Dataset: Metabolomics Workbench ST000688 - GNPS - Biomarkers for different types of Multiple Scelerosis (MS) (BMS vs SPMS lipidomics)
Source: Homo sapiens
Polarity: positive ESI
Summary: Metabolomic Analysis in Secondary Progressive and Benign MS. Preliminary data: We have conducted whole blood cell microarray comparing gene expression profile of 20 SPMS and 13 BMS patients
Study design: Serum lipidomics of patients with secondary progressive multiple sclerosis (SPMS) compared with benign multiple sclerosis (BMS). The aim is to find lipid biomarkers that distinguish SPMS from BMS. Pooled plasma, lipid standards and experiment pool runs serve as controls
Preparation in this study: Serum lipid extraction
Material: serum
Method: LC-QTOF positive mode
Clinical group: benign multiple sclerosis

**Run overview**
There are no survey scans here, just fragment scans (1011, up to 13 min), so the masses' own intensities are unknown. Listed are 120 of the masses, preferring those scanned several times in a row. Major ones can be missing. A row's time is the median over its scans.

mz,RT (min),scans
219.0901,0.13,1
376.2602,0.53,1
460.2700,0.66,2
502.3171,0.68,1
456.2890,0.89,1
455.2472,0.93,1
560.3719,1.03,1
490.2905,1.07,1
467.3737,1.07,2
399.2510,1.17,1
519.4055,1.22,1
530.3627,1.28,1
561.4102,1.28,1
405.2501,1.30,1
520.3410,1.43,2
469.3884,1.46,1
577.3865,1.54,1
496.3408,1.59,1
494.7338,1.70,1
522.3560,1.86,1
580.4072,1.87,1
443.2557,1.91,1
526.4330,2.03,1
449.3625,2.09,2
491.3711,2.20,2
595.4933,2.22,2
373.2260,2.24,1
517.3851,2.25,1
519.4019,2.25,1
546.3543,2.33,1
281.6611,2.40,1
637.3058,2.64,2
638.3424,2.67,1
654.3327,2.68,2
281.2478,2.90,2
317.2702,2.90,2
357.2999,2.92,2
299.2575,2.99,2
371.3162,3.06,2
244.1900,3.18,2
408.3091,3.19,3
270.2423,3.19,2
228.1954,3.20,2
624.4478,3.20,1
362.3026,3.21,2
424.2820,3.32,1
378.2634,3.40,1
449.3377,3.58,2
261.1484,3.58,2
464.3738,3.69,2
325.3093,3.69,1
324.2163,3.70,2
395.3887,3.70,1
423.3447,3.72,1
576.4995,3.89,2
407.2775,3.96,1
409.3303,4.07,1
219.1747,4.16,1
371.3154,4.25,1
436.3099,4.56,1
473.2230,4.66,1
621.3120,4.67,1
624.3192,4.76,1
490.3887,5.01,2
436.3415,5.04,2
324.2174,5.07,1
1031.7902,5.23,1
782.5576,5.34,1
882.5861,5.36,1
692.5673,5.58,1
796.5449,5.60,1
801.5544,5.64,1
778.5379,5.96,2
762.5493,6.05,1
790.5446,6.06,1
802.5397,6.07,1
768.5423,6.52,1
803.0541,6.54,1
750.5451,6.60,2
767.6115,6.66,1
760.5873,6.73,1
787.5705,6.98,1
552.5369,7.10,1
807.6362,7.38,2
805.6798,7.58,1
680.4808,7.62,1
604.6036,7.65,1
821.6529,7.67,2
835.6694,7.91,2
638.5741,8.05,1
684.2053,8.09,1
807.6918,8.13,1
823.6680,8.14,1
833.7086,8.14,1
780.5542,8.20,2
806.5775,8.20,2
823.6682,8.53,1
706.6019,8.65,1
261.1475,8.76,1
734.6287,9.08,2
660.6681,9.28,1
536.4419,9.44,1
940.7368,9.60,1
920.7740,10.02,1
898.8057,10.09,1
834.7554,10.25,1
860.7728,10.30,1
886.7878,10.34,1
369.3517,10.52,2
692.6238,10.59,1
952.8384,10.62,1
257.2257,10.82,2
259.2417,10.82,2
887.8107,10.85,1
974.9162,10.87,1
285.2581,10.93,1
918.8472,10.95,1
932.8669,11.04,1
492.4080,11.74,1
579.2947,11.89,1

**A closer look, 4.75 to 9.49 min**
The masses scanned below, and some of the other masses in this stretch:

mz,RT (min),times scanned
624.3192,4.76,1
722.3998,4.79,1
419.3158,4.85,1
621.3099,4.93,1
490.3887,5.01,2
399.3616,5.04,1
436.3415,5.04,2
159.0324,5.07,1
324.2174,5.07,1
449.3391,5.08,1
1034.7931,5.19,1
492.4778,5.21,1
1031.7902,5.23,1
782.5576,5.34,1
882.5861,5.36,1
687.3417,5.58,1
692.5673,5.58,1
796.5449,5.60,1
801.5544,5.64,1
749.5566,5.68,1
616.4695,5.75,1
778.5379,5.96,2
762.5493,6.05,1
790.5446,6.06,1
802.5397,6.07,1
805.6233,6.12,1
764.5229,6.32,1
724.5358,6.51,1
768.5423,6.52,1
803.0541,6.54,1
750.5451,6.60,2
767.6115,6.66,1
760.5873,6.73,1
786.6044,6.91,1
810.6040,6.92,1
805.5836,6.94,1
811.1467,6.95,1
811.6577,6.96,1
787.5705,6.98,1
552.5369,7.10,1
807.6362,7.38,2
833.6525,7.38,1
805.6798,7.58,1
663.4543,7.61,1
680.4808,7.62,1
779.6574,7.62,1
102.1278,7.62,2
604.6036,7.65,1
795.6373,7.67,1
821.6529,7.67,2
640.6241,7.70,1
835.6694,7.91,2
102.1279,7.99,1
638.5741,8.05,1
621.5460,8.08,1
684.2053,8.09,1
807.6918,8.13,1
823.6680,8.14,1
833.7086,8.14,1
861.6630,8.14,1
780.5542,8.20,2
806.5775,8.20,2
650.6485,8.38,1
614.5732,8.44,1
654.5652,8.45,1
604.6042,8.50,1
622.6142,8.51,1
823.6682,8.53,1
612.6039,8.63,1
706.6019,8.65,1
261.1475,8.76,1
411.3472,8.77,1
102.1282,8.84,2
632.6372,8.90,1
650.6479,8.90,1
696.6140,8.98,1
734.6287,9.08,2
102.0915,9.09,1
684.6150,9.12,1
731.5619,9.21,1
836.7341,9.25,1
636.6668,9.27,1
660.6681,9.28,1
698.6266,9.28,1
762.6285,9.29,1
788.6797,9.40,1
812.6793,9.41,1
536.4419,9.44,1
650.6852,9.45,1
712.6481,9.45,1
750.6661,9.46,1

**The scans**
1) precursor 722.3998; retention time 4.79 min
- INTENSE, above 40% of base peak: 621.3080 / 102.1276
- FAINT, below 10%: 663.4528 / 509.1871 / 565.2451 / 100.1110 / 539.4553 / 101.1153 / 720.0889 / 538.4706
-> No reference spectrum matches. Candidate ion formulas, none certain: C34H60NO15+ 0.12. Small ions: 102.1276 C6H16N+.

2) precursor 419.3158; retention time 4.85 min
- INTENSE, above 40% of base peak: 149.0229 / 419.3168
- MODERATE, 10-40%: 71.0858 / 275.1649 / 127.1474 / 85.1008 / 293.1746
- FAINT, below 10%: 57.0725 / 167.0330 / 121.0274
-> [M+H]+ of C26H42O4; probably Diisononyl phthalate, CC(C)CCCCCCOC(=O)c1ccccc1C(=O)OCCCCCCC(C)C or a near isomer. Confidence 0.76. Likely class: Benzene and substituted derivatives.
Peak formulas, by exact mass:
  419.3168 C26H43O4+ (precursor)
  293.1746 C17H25O4+
  275.1649 C17H23O3+
  167.0330 C8H7O4+
  149.0229 C8H5O3+
  127.1474 C9H19+
  85.1008 C6H13+
  71.0858 C5H11+

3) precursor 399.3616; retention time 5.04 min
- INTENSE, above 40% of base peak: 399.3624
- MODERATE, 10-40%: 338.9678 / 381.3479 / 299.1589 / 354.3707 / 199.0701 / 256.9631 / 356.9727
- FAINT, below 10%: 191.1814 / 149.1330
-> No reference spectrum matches. No confident formula. Neutral losses: H2O to 381.3479. Small ions: 149.1330 C11H17+.

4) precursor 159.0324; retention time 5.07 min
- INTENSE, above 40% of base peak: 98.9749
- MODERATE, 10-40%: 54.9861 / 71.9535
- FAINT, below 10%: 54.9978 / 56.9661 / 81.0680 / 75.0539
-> Reads as inorganic or metal-containing ion. Confidence 0.80.

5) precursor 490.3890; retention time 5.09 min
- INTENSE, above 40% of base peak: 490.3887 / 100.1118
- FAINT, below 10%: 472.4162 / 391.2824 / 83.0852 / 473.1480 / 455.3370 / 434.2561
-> C30H52NO4+; most likely C30H51NO4 as [M+H]+. No structure assigned. Confidence 0.87.
Peak formulas, by exact mass:
  490.3887 C30H52NO4+ (precursor)
  391.2824 C24H39O4+ loss of C6H13N
  100.1118 C6H14N+

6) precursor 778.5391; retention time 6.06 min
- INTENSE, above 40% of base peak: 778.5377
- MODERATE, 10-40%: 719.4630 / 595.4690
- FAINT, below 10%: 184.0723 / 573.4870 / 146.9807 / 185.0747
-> Best ion formula, uncertain: C42H78NNaO8P+. Confidence 0.51. Likely class: Glycerophospholipids.
Peak formulas, by exact mass:
  778.5377 C42H78NNaO8P+ (precursor)
  719.4630 C39H69NaO8P+ loss of C3H9N
  146.9807 C2H5NaO4P+

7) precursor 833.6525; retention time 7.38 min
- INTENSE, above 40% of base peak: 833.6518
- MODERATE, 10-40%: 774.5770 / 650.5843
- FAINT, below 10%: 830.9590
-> [M+Na]+ of SM 42:3;O2, C47H91N2O6P. Confidence 0.97.
Peak formulas, by exact mass:
  833.6518 C47H91N2NaO6P+ (precursor)
  774.5770 C44H82NNaO6P+ loss of C3H9N

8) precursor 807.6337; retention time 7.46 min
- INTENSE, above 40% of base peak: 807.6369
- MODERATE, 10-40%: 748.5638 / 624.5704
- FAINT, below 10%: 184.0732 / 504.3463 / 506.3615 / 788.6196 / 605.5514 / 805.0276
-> [M+Na]+ of SM 40:2;O2, C45H89N2O6P. Confidence 0.99.
Peak formulas, by exact mass:
  807.6369 C45H89N2NaO6P+ (precursor)
  748.5638 C42H80NNaO6P+ loss of C3H9N

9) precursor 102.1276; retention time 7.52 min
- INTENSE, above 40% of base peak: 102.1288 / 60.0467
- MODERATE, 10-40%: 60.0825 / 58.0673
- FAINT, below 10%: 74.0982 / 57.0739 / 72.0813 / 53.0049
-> Best ion formula, uncertain: C6H16N+. Much of the strong signal is not assigned to this ion.

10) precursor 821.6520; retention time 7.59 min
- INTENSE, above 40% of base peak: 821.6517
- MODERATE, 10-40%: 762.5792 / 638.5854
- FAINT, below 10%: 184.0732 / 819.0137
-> C46H91N2NaO6P+; most likely C46H91N2O6P as [M+Na]+. No structure assigned. Confidence 0.99. Likely class: Sphingolipids.
Peak formulas, by exact mass:
  821.6517 C46H91N2NaO6P+ (precursor)
  762.5792 C43H82NNaO6P+ loss of C3H9N

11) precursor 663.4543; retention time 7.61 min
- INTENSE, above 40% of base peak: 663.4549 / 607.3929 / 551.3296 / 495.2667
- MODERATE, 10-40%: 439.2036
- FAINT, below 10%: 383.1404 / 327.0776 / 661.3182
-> Tris(2,4-di-tert-butylphenyl)phosphate, C42H63O4P, [M+H]+, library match (level 2). SMILES CC(C)(C)c1ccc(OP(=O)(Oc2ccc(C(C)(C)C)cc2C(C)(C)C)Oc2ccc(C(C)(C)C)cc2C(C)(C)C)c(C(C)(C)C)c1. Compound class: Organic phosphoric acids and derivatives.
Peak formulas, by exact mass:
  663.4549 C42H64O4P+ (precursor)
  607.3929 C38H56O4P+ loss of C4H8
  551.3296 C34H48O4P+
  495.2667 C30H40O4P+
  439.2036 C26H32O4P+
  383.1404 C22H24O4P+

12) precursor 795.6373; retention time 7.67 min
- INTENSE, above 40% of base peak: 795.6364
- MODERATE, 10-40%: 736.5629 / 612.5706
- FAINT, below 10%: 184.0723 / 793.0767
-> C44H89N2NaO6P+; most likely C44H89N2O6P as [M+Na]+. No structure assigned. Confidence 0.95. Likely class: Sphingolipids.
Peak formulas, by exact mass:
  795.6364 C44H89N2NaO6P+ (precursor)
  736.5629 C41H80NNaO6P+ loss of C3H9N

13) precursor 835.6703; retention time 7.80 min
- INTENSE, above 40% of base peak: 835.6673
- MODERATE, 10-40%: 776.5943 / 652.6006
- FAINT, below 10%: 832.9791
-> Probably SM 42:2;O2, C47H93N2O6P, as [M+Na]+. Confidence 0.81.
Peak formulas, by exact mass:
  835.6673 C47H93N2NaO6P+ (precursor)
  776.5943 C44H84NNaO6P+ loss of C3H9N

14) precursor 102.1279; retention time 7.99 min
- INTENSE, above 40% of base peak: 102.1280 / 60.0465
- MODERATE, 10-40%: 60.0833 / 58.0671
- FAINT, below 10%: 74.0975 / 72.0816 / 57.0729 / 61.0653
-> Best ion formula, uncertain: C6H16N+.

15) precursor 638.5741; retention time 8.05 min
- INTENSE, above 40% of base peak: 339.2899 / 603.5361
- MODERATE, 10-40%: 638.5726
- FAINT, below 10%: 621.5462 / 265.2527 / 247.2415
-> Fragments are those of a diacylglycerol. Mass fits DG 18:1_18:1, C39H72O5, as [M+NH4]+.
Peak formulas, by exact mass:
  638.5726 C39H76NO5+ (precursor)
  621.5462 C39H73O5+ loss of NH3
  603.5361 C39H71O4+ loss of H2O + NH3
  339.2899 C21H39O3+

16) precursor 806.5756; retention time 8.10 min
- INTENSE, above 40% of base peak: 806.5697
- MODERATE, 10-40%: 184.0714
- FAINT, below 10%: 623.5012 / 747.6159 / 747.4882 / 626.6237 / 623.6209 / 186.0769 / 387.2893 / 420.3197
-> C46H81NO8P+; most likely C46H80NO8P as [M+H]+. No structure assigned. Confidence 0.85. Likely class: Glycerophospholipids.
Peak formulas, by exact mass:
  806.5697 C46H81NO8P+ (precursor)
  747.4882 C43H72O8P+ loss of C3H9N
  626.6237 C43H80NO+
  420.3197 C22H47NO4P+
  387.2893 C25H39O3+

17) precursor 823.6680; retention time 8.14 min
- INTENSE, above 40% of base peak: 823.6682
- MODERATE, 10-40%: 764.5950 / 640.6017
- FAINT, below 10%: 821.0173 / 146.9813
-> [M+Na]+ of SM 41:1;O2, C46H93N2O6P. Confidence 0.95.
Peak formulas, by exact mass:
  823.6682 C46H93N2NaO6P+ (precursor)
  764.5950 C43H84NNaO6P+ loss of C3H9N

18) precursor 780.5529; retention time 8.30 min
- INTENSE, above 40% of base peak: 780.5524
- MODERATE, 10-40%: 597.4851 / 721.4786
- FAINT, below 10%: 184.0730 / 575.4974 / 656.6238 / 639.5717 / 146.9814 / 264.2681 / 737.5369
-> C42H80NNaO8P+; most likely C42H80NO8P as [M+Na]+. No structure assigned. Confidence 0.70. Likely class: Glycerophospholipids. This scan alone may not settle the call.
Peak formulas, by exact mass:
  780.5524 C42H80NNaO8P+ (precursor)
  721.4786 C39H71NaO8P+ loss of C3H9N
  264.2681 C18H34N+
  146.9814 C2H5NaO4P+

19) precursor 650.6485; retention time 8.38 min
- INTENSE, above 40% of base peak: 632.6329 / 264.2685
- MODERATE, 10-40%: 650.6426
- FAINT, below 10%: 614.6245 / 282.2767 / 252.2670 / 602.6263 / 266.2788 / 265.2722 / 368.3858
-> Level 3: Cer 18:1;O2/24:0 | C42H83NO3 | [M+H]+.
Peak formulas, by exact mass:
  650.6426 C42H84NO3+ (precursor)
  632.6329 C42H82NO2+ loss of H2O
  614.6245 C42H80NO+ loss of 2 H2O
  282.2767 C18H36NO+
  264.2685 C18H34N+
  252.2670 C17H34N+

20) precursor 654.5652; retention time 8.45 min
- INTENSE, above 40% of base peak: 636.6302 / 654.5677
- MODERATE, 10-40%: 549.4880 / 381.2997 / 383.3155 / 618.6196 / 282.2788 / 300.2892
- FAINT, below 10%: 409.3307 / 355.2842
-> Best ion formula, uncertain: C39H76NO6+.

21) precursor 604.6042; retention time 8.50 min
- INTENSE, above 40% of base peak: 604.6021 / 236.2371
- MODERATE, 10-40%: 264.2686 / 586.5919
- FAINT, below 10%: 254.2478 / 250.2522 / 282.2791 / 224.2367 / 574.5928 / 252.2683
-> Composition C40H78NO2+; not identified further. Confidence 0.99. Likely class: Sphingolipids.
Peak formulas, by exact mass:
  604.6021 C40H78NO2+ (precursor)
  586.5919 C40H76NO+ loss of H2O
  574.5928 C39H76NO+ loss of CH2O
  282.2791 C18H36NO+
  264.2686 C18H34N+
  254.2478 C16H32NO+
  252.2683 C17H34N+
  250.2522 C17H32N+
  236.2371 C16H30N+
  224.2367 C15H30N+

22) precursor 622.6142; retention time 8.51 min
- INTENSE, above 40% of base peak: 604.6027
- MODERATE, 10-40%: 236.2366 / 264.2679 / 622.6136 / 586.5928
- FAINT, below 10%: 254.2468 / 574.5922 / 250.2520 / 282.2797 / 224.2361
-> A weak lead: Cer 40:1;O2, C40H79NO3, [M+H]+. Confidence 0.56.
Peak formulas, by exact mass:
  622.6136 C40H80NO3+ (precursor)
  604.6027 C40H78NO2+ loss of H2O
  586.5928 C40H76NO+ loss of 2 H2O
  264.2679 C18H34N+
  254.2468 C16H32NO+
  236.2366 C16H30N+

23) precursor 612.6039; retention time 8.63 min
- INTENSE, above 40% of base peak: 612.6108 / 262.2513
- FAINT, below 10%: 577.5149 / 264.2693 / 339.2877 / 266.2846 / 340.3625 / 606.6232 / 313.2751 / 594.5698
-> Best ion formula, uncertain: C42H78NO+. Confidence 0.66.
Peak formulas, by exact mass:
  612.6108 C42H78NO+ (precursor)
  266.2846 C18H36N+
  264.2693 C18H34N+
  262.2513 C18H32N+

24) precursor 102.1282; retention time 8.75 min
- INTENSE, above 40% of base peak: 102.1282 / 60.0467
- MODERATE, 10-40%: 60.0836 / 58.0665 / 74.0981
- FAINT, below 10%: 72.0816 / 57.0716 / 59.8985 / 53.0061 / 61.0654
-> Best ion formula, uncertain: C6H16N+.

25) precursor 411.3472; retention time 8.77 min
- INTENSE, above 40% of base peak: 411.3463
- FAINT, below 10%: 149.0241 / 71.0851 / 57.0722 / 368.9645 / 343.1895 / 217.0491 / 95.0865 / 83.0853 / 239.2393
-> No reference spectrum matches. No confident formula. Small ions: 83.0853 C6H11+, 71.0851 C5H11+.

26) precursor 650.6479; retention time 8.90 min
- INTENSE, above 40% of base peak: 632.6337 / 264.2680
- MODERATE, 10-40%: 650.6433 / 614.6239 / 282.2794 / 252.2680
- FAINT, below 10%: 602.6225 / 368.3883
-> [M+H]+ of Cer 18:1;O2/24:0, C42H83NO3 (rule-based lipid annotation).
Peak formulas, by exact mass:
  650.6433 C42H84NO3+ (precursor)
  632.6337 C42H82NO2+ loss of H2O
  614.6239 C42H80NO+ loss of 2 H2O
  602.6225 C41H80NO+ loss of CH4O2
  282.2794 C18H36NO+
  264.2680 C18H34N+
  252.2680 C17H34N+

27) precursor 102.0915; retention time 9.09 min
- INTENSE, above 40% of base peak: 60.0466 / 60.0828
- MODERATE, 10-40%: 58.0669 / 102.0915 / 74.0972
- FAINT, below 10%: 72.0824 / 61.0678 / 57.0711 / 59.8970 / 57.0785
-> Best ion formula, uncertain: C5H12NO+.

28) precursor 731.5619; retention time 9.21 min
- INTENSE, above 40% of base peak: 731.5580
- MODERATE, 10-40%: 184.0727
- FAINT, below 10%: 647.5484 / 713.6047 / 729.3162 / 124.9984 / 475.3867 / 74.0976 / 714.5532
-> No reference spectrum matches. Candidate ion formulas, none certain: C41H80O8P+ 0.37.

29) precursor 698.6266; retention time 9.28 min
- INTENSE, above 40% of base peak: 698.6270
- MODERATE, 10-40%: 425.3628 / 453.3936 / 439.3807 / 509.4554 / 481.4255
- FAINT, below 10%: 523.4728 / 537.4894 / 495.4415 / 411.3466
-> C42H84NO6+; most likely C42H80O6 as [M+NH4]+. No structure assigned. Confidence 0.99. Likely class: Glycerolipids.
Peak formulas, by exact mass:
  698.6270 C42H84NO6+ (precursor)
  537.4894 C34H65O4+
  523.4728 C33H63O4+
  509.4554 C32H61O4+
  495.4415 C31H59O4+
  481.4255 C30H57O4+
  453.3936 C28H53O4+
  425.3628 C26H49O4+
  411.3466 C25H47O4+

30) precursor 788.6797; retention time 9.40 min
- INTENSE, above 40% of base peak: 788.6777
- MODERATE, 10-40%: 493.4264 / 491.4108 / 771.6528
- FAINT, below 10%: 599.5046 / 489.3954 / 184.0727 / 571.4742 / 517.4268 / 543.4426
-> Lipid: TG 46:4 (C49H86O6, [M+NH4]+).
Peak formulas, by exact mass:
  788.6777 C49H90NO6+ (precursor)
  771.6528 C49H87O6+ loss of NH3
  599.5046 C39H67O4+
  571.4742 C37H63O4+
  543.4426 C35H59O4+
  517.4268 C33H57O4+
  493.4264 C31H57O4+
  491.4108 C31H55O4+
  489.3954 C31H53O4+

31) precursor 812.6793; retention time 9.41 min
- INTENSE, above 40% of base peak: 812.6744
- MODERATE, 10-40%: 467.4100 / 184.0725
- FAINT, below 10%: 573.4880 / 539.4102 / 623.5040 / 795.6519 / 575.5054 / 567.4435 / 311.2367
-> Precursor ion composition C51H90NO6+; no structure assigned.
Peak formulas, by exact mass:
  812.6744 C51H90NO6+ (precursor)
  795.6519 C51H87O6+ loss of NH3
  623.5040 C41H67O4+
  573.4880 C37H65O4+
  539.4102 C35H55O4+
  467.4100 C29H55O4+
  311.2367 C22H31O+

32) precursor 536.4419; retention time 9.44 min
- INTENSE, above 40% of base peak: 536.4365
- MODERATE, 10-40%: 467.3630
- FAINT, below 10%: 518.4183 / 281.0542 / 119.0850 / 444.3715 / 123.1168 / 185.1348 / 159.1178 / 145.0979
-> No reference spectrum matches. No confident formula. Small ions: 123.1168 C9H15+, 119.0850 C9H11+.

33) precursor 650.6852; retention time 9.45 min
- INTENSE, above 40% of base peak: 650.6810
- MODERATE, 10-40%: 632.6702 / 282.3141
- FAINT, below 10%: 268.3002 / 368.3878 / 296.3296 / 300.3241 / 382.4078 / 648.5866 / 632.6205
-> C43H88NO2+; most likely C43H87NO2 as [M+H]+. No structure assigned. Confidence 0.93. Likely class: Sphingolipids.
Peak formulas, by exact mass:
  650.6810 C43H88NO2+ (precursor)
  632.6702 C43H86NO+ loss of H2O
  368.3878 C24H50NO+
  300.3241 C19H42NO+
  296.3296 C20H42N+
  282.3141 C19H40N+
  268.3002 C18H38N+
Possible structures for C43H87NO2 [M+H]+ (probability):
  0.08 CCCCCCCCCCCCCCCCCCCCCCCC(=O)NC(CC)C(O)CCCCCCCCCCCCCCC (in silico)
  0.07 CCCCCCCCCCCCCCCCCCCCCCCC(=O)NC(C)C(O)CCCCCCCCCCCCCCCC (in silico)
  0.85 not listed

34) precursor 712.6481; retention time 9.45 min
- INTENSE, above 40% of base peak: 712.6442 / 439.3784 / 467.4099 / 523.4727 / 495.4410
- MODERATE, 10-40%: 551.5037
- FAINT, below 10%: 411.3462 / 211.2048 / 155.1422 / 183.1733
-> [M+NH4]+ of TG 40:0, C43H82O6 (rule-based lipid annotation).
Peak formulas, by exact mass:
  712.6442 C43H86NO6+ (precursor)
  551.5037 C35H67O4+
  523.4727 C33H63O4+
  495.4410 C31H59O4+
  467.4099 C29H55O4+
  439.3784 C27H51O4+

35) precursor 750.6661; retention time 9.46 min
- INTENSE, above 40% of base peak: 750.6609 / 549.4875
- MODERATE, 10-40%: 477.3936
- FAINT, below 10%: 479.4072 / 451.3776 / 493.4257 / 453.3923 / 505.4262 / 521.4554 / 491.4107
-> triacylglycerol; TG 43:2; C46H84O6; [M+NH4]+.
Peak formulas, by exact mass:
  750.6609 C46H88NO6+ (precursor)
  549.4875 C35H65O4+
  521.4554 C33H61O4+
  505.4262 C32H57O4+
  493.4257 C31H57O4+
  491.4107 C31H55O4+
  479.4072 C30H55O4+
  477.3936 C30H53O4+
  453.3923 C28H53O4+
  451.3776 C28H51O4+

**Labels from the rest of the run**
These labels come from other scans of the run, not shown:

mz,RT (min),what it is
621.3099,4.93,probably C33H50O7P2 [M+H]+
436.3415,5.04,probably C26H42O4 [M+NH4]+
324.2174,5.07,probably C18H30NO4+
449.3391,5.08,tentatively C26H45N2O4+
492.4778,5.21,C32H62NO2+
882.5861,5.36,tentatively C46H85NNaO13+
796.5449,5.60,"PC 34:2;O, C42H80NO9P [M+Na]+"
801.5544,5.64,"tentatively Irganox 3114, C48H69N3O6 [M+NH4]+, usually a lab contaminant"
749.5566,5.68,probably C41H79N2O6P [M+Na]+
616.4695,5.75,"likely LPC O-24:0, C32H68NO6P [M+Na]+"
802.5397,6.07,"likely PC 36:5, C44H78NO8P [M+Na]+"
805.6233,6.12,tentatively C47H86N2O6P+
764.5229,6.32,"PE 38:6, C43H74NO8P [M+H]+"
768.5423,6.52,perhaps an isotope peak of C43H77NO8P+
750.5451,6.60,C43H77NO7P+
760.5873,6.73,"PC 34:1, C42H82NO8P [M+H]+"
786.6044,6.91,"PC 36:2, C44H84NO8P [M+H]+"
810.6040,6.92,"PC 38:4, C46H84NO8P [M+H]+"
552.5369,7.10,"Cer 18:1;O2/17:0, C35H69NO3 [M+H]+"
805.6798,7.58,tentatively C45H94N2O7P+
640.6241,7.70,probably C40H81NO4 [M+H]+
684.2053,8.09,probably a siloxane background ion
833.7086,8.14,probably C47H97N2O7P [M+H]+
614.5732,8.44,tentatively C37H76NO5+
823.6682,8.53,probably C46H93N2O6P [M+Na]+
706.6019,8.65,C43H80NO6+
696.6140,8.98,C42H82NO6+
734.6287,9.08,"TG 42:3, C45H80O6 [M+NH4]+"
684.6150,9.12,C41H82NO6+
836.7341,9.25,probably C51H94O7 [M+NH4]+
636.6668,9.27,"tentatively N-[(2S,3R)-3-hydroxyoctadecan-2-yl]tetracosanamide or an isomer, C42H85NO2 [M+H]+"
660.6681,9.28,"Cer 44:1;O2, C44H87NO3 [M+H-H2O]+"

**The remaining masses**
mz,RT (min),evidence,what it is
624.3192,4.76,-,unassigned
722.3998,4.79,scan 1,unassigned
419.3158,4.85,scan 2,"likely Diisononyl phthalate or an isomer, C26H42O4 [M+H]+, usually a lab contaminant"
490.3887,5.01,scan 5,probably C30H51NO4 [M+H]+
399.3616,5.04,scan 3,unassigned
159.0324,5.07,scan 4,probably an inorganic or metal-containing ion
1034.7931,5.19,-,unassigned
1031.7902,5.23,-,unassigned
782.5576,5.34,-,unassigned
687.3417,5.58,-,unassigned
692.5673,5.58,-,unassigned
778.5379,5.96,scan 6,tentatively C42H78NNaO8P+
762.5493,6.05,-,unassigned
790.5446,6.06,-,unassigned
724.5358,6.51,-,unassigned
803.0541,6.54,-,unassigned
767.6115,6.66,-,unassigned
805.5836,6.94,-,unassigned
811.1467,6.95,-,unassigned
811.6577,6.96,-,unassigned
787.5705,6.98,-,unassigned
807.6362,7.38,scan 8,"SM 40:2;O2, C45H89N2O6P [M+Na]+"
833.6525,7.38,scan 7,"SM 42:3;O2, C47H91N2O6P [M+Na]+"
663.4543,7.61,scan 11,"putatively Tris(2,4-di-tert-butylphenyl)phosphate, C42H63O4P [M+H]+, usually a lab contaminant"
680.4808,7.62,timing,"probably [M+NH4]+ of the molecule that gives 663.4543 (putatively Tris(2,4-di-tert-butylphenyl)phosphate), usually a lab contaminant"
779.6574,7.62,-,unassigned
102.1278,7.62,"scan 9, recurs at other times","tentatively C6H16N+ (the spectrum may be mixed) (perhaps background, or a peak's tail)"
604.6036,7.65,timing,probably [M+H-2H2O]+ of the molecule that gives 640.6241 (C40H81NO4)
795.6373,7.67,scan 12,probably C44H89N2O6P [M+Na]+
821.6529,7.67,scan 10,probably C46H91N2O6P [M+Na]+
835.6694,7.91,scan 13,"likely SM 42:2;O2, C47H93N2O6P [M+Na]+"
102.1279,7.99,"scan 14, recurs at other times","tentatively C6H16N+ (perhaps background, or a peak's tail)"
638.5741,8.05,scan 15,"DG 18:1_18:1, C39H72O5 [M+NH4]+"
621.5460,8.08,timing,probably [M+H]+ of the molecule that gives 638.5741 (DG 18:1_18:1)
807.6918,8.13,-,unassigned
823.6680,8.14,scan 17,"SM 41:1;O2, C46H93N2O6P [M+Na]+"
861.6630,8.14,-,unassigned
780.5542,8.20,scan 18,probably C42H80NO8P [M+Na]+
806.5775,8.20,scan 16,probably C46H80NO8P [M+H]+
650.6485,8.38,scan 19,"Cer 18:1;O2/24:0, C42H83NO3 [M+H]+"
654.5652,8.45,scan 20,tentatively C39H76NO6+
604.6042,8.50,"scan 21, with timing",probably [M+H-H2O]+ of the molecule that gives 622.6142 (tentatively Cer 40:1;O2)
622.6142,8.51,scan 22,"tentatively Cer 40:1;O2, C40H79NO3 [M+H]+"
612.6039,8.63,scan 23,tentatively C42H78NO+
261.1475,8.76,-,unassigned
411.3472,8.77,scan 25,unassigned
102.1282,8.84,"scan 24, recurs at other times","tentatively C6H16N+ (perhaps background, or a peak's tail)"
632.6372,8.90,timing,probably [M+H-H2O]+ of the molecule that gives 650.6479 (Cer 18:1;O2/24:0)
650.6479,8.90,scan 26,"Cer 18:1;O2/24:0, C42H83NO3 [M+H]+"
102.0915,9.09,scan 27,tentatively C5H12NO+
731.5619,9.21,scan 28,unassigned
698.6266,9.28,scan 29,probably C42H80O6 [M+NH4]+
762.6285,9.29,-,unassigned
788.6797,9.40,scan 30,"TG 46:4, C49H86O6 [M+NH4]+"
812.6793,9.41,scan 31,C51H90NO6+
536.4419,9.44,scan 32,unassigned
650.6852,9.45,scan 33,probably C43H87NO2 [M+H]+
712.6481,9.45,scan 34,"TG 40:0, C43H82O6 [M+NH4]+"
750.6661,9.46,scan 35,"TG 43:2, C46H84O6 [M+NH4]+"

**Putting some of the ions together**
- At 7.61 min, 2 masses probably come from one molecule, putatively Tris(2,4-di-tert-butylphenyl)phosphate (C42H63O4P), usually a lab contaminant: 663.4543 [M+H]+ and 680.4808 [M+NH4]+.
- At 7.70 min, 2 masses probably come from one molecule, C40H81NO4: 640.6241 [M+H]+ and 604.6036 [M+H-2H2O]+.
- At 8.05 min, 2 masses probably come from one molecule, DG 18:1_18:1 (C39H72O5): 638.5741 [M+NH4]+ and 621.5460 [M+H]+.
- At 8.51 min, 2 masses probably come from one molecule, tentatively Cer 40:1;O2 (C40H79NO3): 622.6142 [M+H]+ and 604.6042 [M+H-H2O]+.
- At 8.90 min, 2 masses probably come from one molecule, Cer 18:1;O2/24:0 (C42H83NO3): 650.6479 [M+H]+ and 632.6372 [M+H-H2O]+.